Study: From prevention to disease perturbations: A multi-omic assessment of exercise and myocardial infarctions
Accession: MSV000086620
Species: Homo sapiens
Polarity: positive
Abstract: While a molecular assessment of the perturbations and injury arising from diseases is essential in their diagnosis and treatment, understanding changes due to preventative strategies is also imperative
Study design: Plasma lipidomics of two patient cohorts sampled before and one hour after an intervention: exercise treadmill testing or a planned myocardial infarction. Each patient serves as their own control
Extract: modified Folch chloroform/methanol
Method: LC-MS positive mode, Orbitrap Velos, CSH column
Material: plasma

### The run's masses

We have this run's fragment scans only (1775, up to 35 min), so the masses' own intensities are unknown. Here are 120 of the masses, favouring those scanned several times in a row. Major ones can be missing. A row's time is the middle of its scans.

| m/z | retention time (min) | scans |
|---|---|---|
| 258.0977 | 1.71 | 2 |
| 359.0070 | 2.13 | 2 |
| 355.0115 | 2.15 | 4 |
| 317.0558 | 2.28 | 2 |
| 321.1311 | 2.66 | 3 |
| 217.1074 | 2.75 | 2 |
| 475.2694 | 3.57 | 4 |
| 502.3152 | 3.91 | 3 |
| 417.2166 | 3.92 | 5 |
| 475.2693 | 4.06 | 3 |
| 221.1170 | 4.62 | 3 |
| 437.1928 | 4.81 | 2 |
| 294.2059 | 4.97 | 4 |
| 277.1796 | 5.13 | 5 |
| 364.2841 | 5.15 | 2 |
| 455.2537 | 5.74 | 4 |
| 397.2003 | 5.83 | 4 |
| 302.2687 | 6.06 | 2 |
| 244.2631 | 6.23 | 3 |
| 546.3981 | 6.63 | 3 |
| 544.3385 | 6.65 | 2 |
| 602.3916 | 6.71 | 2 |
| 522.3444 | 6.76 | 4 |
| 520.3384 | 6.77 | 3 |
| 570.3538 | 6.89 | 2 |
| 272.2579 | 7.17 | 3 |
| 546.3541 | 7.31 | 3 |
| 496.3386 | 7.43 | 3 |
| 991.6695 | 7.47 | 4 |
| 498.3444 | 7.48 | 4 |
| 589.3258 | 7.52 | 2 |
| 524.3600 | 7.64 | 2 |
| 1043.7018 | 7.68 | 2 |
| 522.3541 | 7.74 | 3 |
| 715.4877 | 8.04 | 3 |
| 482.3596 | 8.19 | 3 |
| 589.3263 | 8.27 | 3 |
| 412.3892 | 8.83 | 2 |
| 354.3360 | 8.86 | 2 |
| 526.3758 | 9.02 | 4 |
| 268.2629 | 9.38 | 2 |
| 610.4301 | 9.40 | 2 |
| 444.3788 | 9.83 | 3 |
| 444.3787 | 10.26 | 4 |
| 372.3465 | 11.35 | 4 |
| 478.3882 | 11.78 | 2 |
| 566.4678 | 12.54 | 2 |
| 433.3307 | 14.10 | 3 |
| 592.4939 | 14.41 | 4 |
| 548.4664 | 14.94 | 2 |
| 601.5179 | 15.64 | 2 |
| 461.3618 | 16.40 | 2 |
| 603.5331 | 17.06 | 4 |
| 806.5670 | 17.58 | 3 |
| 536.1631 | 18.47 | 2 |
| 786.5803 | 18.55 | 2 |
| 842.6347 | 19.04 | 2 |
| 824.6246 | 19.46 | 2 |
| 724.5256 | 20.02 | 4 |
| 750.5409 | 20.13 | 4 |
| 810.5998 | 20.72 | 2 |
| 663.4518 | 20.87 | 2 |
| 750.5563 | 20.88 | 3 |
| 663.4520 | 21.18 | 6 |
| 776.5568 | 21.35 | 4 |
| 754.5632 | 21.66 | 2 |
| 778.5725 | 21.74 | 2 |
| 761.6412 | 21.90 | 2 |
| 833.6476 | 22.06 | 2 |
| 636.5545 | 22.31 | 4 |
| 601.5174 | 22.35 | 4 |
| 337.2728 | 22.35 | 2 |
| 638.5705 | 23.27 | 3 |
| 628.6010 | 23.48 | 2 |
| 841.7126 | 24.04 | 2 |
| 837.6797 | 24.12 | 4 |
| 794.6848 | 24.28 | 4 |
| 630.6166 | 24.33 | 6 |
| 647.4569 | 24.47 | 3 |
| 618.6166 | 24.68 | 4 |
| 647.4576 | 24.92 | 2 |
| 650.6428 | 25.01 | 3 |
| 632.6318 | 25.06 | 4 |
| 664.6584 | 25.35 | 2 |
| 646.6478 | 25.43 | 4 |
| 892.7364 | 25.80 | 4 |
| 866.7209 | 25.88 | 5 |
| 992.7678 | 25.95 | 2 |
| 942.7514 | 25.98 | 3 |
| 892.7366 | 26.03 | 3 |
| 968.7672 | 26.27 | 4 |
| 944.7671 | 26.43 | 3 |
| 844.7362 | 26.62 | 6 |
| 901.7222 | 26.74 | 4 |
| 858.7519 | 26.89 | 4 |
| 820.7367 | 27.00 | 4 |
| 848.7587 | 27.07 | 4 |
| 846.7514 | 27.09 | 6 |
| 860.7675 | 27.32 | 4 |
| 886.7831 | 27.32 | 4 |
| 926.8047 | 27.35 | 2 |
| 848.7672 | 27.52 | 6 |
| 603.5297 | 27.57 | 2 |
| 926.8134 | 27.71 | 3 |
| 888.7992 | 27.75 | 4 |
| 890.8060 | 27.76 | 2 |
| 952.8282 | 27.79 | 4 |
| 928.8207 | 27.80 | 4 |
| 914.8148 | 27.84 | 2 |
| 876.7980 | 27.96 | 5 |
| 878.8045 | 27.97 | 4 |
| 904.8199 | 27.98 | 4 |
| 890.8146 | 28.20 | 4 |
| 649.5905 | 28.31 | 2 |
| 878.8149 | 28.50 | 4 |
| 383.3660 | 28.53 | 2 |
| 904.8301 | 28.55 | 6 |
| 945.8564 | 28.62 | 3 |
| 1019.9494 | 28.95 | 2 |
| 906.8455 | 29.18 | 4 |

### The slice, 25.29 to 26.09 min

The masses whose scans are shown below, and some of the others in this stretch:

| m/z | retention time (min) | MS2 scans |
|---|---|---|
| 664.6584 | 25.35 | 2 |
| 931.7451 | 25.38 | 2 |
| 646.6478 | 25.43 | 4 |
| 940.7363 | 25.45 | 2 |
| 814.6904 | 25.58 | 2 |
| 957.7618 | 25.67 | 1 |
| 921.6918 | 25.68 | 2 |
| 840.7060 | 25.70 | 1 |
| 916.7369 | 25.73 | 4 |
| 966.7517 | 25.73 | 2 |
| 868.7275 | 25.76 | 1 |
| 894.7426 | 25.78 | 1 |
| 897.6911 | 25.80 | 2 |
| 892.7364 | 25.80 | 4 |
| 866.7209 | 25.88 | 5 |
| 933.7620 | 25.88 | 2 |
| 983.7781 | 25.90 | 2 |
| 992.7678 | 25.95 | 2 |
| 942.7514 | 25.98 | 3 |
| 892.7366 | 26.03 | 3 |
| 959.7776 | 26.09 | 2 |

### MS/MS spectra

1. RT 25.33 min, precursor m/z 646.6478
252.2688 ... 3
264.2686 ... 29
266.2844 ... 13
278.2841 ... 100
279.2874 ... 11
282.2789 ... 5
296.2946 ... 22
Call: The ion is C43H84NO2+. Likely class: Sphingolipids.
Peak formulas, by exact mass: 296.2946 C19H38NO+ | 282.2789 C18H36NO+ | 278.2841 C19H36N+ | 266.2844 C18H36N+ | 264.2686 C18H34N+

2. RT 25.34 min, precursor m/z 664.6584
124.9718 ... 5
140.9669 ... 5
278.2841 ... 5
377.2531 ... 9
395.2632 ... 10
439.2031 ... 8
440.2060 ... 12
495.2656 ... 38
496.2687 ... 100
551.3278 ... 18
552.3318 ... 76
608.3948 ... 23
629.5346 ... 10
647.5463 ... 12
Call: Tentative composition C43H86NO3+. Much of the strong signal is not assigned to this ion.

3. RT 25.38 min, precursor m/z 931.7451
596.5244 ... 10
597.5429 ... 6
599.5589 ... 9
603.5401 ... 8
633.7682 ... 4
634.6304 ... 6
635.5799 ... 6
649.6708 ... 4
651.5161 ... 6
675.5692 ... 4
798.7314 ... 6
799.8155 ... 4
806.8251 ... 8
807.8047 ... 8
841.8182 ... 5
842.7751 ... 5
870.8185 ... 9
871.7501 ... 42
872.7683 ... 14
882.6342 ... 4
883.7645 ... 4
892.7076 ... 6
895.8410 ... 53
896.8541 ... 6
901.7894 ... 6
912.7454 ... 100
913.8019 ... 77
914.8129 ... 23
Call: Tentative composition C52H104N2O9P+.

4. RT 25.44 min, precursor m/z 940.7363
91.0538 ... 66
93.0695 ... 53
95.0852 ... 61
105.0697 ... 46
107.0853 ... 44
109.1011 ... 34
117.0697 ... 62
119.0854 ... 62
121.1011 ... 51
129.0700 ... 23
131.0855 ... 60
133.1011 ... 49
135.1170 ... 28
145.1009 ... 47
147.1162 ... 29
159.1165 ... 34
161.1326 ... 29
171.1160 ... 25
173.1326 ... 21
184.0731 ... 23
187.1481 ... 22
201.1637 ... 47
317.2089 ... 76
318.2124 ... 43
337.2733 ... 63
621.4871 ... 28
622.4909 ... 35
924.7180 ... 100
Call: C61H98NO6+; most likely C61H94O6 as [M+NH4]+. No structure assigned. Likely class: Glycerolipids.
Peak formulas, by exact mass: 924.7180 C61H96O6+• | 621.4871 C41H65O4+ | 337.2733 C21H37O3+ | 201.1637 C15H21+ | 187.1481 C14H19+ | 173.1326 C13H17+ | 171.1160 C13H15+ | 161.1326 C12H17+ | 159.1165 C12H15+ | 147.1162 C11H15+ | 145.1009 C11H13+ | 135.1170 C10H15+ | 133.1011 C10H13+ | 131.0855 C10H11+ | 129.0700 C10H9+ | 121.1011 C9H13+ | 119.0854 C9H11+ | 117.0697 C9H9+ | 109.1011 C8H13+ | 107.0853 C8H11+ | 105.0697 C8H9+ | 95.0852 C7H11+ | 93.0695 C7H9+ | 91.0538 C7H7+

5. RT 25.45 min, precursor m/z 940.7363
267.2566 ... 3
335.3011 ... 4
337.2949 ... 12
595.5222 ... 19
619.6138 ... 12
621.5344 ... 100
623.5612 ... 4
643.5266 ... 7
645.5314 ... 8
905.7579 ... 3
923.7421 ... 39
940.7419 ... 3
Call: Tentative composition C61H98NO6+. Likely class: Glycerolipids.
Peak formulas, by exact mass: 940.7419 C61H98NO6+ (precursor) | 623.5612 C39H75O5+ | 621.5344 C38H71NO5+• | 595.5222 C44H67+

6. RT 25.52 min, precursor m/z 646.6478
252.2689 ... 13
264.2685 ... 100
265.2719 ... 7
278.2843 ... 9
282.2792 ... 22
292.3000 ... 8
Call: The fragments point to ceramide: Cer 18:1;O2/25:0, C43H85NO3, [M+H-H2O]+.
Peak formulas, by exact mass: 292.3000 C20H38N+ | 282.2792 C18H36NO+ | 278.2843 C19H36N+ | 264.2685 C18H34N+ | 252.2689 C17H34N+

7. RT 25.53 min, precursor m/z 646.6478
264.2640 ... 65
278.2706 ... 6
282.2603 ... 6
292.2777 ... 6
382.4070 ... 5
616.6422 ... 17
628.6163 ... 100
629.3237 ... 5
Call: Tentative composition C43H84NO2+.
Peak formulas, by exact mass: 628.6163 C43H80O2+•

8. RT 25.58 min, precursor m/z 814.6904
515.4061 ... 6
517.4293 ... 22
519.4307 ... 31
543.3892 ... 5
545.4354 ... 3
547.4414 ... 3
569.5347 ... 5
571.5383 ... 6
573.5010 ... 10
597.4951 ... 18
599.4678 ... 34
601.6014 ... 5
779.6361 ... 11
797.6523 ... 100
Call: The ion is C51H92NO6+.

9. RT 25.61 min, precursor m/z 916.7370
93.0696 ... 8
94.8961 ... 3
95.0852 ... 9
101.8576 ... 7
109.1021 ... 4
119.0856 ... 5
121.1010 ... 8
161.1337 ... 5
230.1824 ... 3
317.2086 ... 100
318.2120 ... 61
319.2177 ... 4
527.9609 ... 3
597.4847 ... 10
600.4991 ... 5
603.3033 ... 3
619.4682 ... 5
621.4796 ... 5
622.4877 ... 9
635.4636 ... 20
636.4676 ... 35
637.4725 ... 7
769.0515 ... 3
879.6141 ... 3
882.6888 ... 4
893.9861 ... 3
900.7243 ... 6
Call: Tentative composition C59H98NO6+.

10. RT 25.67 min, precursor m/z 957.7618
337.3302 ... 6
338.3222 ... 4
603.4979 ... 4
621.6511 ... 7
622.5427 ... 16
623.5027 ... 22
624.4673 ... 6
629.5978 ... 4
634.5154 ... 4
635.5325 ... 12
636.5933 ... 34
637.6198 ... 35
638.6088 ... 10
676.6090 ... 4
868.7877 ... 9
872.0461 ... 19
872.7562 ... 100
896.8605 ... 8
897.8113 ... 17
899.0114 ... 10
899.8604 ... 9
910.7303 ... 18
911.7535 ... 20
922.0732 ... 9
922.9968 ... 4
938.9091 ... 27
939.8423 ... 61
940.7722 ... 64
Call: Tentative composition C61H101N2O6+. This ion alone may not settle the call.

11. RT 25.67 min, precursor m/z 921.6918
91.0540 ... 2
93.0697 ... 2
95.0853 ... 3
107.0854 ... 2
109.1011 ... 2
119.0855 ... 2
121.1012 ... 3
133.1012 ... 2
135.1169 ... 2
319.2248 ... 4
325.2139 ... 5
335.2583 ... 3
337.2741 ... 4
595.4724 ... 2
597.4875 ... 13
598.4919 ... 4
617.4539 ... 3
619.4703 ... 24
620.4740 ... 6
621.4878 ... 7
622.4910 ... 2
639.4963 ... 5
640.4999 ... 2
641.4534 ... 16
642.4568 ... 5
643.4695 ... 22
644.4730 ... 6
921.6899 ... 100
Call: Tentative composition C59H94NaO6+.
Peak formulas, by exact mass: 921.6899 C59H94NaO6+ (precursor) | 641.4534 C41H62NaO4+ | 621.4878 C41H65O4+ | 597.4875 C39H65O4+ | 595.4724 C39H63O4+ | 337.2741 C21H37O3+ | 335.2583 C21H35O3+ | 325.2139 C20H30NaO2+ | 319.2248 C18H32NaO3+ | 135.1169 C10H15+ | 133.1012 C10H13+ | 121.1012 C9H13+ | 119.0855 C9H11+ | 109.1011 C8H13+ | 107.0854 C8H11+ | 95.0853 C7H11+ | 93.0697 C7H9+ | 91.0540 C7H7+

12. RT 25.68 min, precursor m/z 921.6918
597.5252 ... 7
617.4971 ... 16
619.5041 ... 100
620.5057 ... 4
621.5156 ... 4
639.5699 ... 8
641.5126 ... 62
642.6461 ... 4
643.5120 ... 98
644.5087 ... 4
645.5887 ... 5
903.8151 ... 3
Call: Tentative composition C59H94NaO6+.
Peak formulas, by exact mass: 619.5041 C40H68NaO3+ | 597.5252 C40H69O3+

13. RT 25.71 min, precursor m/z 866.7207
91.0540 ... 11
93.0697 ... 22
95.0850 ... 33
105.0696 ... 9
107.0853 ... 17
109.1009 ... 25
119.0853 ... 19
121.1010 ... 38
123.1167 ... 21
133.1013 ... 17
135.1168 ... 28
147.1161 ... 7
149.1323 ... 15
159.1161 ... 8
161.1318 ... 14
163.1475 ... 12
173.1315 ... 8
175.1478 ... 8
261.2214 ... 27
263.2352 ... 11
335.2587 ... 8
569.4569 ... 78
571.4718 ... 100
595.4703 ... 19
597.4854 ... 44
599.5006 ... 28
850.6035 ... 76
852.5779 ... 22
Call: [M+NH4]+ of TG 52:7, C55H92O6 (rule-based lipid annotation).
Peak formulas, by exact mass: 597.4854 C39H65O4+ | 595.4703 C39H63O4+ | 571.4718 C37H63O4+ | 569.4569 C37H61O4+ | 335.2587 C21H35O3+ | 261.2214 C18H29O+ | 175.1478 C13H19+ | 173.1315 C13H17+ | 163.1475 C12H19+ | 161.1318 C12H17+ | 159.1161 C12H15+ | 149.1323 C11H17+ | 147.1161 C11H15+ | 135.1168 C10H15+ | 133.1013 C10H13+ | 123.1167 C9H15+ | 121.1010 C9H13+ | 119.0853 C9H11+ | 109.1009 C8H13+ | 107.0853 C8H11+ | 105.0696 C8H9+ | 95.0850 C7H11+ | 93.0697 C7H9+ | 91.0540 C7H7+

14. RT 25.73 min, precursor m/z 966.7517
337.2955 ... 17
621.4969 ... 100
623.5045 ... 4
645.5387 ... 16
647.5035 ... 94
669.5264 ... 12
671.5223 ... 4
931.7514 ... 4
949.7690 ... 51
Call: The ion is C63H100NO6+. Likely class: Glycerolipids.
Peak formulas, by exact mass: 647.5035 C43H67O4+ | 645.5387 C48H69+ | 623.5045 C41H67O4+ | 621.4969 C37H67NO6+•

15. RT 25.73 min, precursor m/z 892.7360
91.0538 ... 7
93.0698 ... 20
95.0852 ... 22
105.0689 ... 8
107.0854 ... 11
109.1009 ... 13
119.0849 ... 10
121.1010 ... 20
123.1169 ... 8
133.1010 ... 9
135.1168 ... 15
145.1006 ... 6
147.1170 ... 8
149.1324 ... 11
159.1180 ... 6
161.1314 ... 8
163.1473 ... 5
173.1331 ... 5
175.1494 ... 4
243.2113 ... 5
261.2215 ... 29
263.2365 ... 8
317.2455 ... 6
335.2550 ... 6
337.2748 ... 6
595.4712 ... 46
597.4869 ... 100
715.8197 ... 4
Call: [M+NH4]+ of TG 54:8, C57H94O6 (rule-based lipid annotation).
Peak formulas, by exact mass: 597.4869 C39H65O4+ | 595.4712 C39H63O4+ | 263.2365 C18H31O+ | 261.2215 C18H29O+ | 243.2113 C18H27+ | 173.1331 C13H17+ | 163.1473 C12H19+ | 161.1314 C12H17+ | 149.1324 C11H17+ | 147.1170 C11H15+ | 145.1006 C11H13+ | 135.1168 C10H15+ | 133.1010 C10H13+ | 123.1169 C9H15+ | 121.1010 C9H13+ | 119.0849 C9H11+ | 109.1009 C8H13+ | 107.0854 C8H11+ | 105.0689 C8H9+ | 95.0852 C7H11+ | 93.0698 C7H9+ | 91.0538 C7H7+

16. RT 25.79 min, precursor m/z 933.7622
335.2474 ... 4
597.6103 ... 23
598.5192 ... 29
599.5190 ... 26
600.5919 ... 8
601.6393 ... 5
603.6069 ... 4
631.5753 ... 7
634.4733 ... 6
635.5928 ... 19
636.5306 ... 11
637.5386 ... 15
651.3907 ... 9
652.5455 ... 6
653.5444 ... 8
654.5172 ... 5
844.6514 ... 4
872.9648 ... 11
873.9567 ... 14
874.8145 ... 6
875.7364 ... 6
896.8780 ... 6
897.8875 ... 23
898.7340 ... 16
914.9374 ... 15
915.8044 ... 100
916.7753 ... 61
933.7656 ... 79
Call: Tentative composition C59H101N2O6+. This ion alone may not settle the call.

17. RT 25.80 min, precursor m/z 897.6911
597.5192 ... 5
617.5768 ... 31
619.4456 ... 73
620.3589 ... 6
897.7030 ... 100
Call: Appears at about the same time as scan 15, and together they fit one molecule, C57H94O6, as [M+NH4]+ there and [M+Na]+ here. That would make the ion C57H94NaO6+.

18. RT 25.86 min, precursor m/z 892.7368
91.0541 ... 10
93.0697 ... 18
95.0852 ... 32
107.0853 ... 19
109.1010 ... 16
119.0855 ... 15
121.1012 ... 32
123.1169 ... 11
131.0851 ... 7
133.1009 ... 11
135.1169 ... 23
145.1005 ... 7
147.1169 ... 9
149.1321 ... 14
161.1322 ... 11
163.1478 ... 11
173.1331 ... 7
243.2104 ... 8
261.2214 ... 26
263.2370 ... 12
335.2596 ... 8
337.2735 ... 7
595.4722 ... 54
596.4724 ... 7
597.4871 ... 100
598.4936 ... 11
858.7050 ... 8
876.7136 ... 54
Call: Lipid: TG 54:8 (C57H94O6, [M+NH4]+).
Peak formulas, by exact mass: 598.4936 C39H66O4+• | 597.4871 C39H65O4+ | 595.4722 C39H63O4+ | 337.2735 C21H37O3+ | 263.2370 C18H31O+ | 261.2214 C18H29O+ | 243.2104 C18H27+ | 173.1331 C13H17+ | 163.1478 C12H19+ | 161.1322 C12H17+ | 149.1321 C11H17+ | 147.1169 C11H15+ | 145.1005 C11H13+ | 135.1169 C10H15+ | 133.1009 C10H13+ | 131.0851 C10H11+ | 123.1169 C9H15+ | 121.1012 C9H13+ | 119.0855 C9H11+ | 109.1010 C8H13+ | 107.0853 C8H11+ | 95.0852 C7H11+ | 93.0697 C7H9+ | 91.0541 C7H7+

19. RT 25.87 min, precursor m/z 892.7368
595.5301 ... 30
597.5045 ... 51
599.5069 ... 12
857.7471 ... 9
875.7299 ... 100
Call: Tentative composition C57H98NO6+.

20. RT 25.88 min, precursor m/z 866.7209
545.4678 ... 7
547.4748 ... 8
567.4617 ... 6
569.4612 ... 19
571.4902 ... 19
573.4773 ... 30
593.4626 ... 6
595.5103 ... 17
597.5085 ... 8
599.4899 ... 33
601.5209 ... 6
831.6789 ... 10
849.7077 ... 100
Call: The ion is C55H96NO6+.

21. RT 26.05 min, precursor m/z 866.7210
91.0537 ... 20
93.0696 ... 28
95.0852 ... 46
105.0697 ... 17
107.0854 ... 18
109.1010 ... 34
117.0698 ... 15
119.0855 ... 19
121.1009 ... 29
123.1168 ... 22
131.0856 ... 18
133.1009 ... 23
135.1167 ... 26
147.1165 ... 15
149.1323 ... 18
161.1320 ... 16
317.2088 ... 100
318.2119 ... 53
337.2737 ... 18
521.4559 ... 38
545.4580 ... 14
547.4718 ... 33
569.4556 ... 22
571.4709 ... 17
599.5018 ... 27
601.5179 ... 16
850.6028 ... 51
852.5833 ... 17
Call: [M+NH4]+ of TG 52:7, C55H92O6 (rule-based lipid annotation).
Peak formulas, by exact mass: 601.5179 C39H69O4+ | 599.5018 C39H67O4+ | 571.4709 C37H63O4+ | 569.4556 C37H61O4+ | 547.4718 C35H63O4+ | 545.4580 C38H59NO+• | 521.4559 C33H61O4+ | 337.2737 C21H37O3+ | 161.1320 C12H17+ | 149.1323 C11H17+ | 147.1165 C11H15+ | 135.1167 C10H15+ | 133.1009 C10H13+ | 131.0856 C10H11+ | 123.1168 C9H15+ | 121.1009 C9H13+ | 119.0855 C9H11+ | 117.0698 C9H9+ | 109.1010 C8H13+ | 107.0854 C8H11+ | 105.0697 C8H9+ | 95.0852 C7H11+ | 93.0696 C7H9+ | 91.0537 C7H7+

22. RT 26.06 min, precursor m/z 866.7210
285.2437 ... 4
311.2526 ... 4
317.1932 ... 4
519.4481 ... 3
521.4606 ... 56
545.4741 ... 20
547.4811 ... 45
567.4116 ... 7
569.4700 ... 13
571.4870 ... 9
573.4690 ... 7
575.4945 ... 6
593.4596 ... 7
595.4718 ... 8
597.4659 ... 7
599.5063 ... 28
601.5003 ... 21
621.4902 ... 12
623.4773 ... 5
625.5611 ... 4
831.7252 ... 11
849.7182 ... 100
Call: The ion is C55H96NO6+.

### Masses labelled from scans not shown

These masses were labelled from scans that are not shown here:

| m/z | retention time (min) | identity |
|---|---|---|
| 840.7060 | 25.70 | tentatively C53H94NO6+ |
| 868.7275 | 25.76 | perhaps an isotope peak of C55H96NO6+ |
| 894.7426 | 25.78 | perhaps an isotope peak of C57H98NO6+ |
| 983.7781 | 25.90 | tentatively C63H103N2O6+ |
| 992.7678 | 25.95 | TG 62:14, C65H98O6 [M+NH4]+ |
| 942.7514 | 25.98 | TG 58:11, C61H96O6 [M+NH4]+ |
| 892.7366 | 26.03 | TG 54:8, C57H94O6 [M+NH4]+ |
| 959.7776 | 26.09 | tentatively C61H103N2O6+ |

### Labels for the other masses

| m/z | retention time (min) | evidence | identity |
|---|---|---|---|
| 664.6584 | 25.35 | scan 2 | tentatively C43H86NO3+ (the spectrum may be mixed) |
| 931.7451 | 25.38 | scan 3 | tentatively C52H104N2O9P+ |
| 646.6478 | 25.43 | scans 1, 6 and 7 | Cer 18:1;O2/25:0, C43H85NO3 [M+H-H2O]+ |
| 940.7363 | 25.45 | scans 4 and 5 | probably C61H94O6 [M+NH4]+ |
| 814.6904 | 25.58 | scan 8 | probably C51H92NO6+ |
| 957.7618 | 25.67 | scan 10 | tentatively C61H101N2O6+ |
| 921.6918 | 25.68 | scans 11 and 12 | tentatively C59H94NaO6+ |
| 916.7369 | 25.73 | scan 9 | tentatively C59H98NO6+ |
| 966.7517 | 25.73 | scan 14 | C63H100NO6+ |
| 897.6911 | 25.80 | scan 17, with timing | probably [M+Na]+ of the molecule that gives 892.7364 (TG 54:8) |
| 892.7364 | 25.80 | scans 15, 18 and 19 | TG 54:8, C57H94O6 [M+NH4]+ |
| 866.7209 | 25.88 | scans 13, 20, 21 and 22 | TG 52:7, C55H92O6 [M+NH4]+ |
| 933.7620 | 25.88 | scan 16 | tentatively C59H101N2O6+ |

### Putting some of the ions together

- At 25.80 min, 2 masses probably come from one molecule, TG 54:8 (C57H94O6): 892.7364 [M+NH4]+ and 897.6911 [M+Na]+.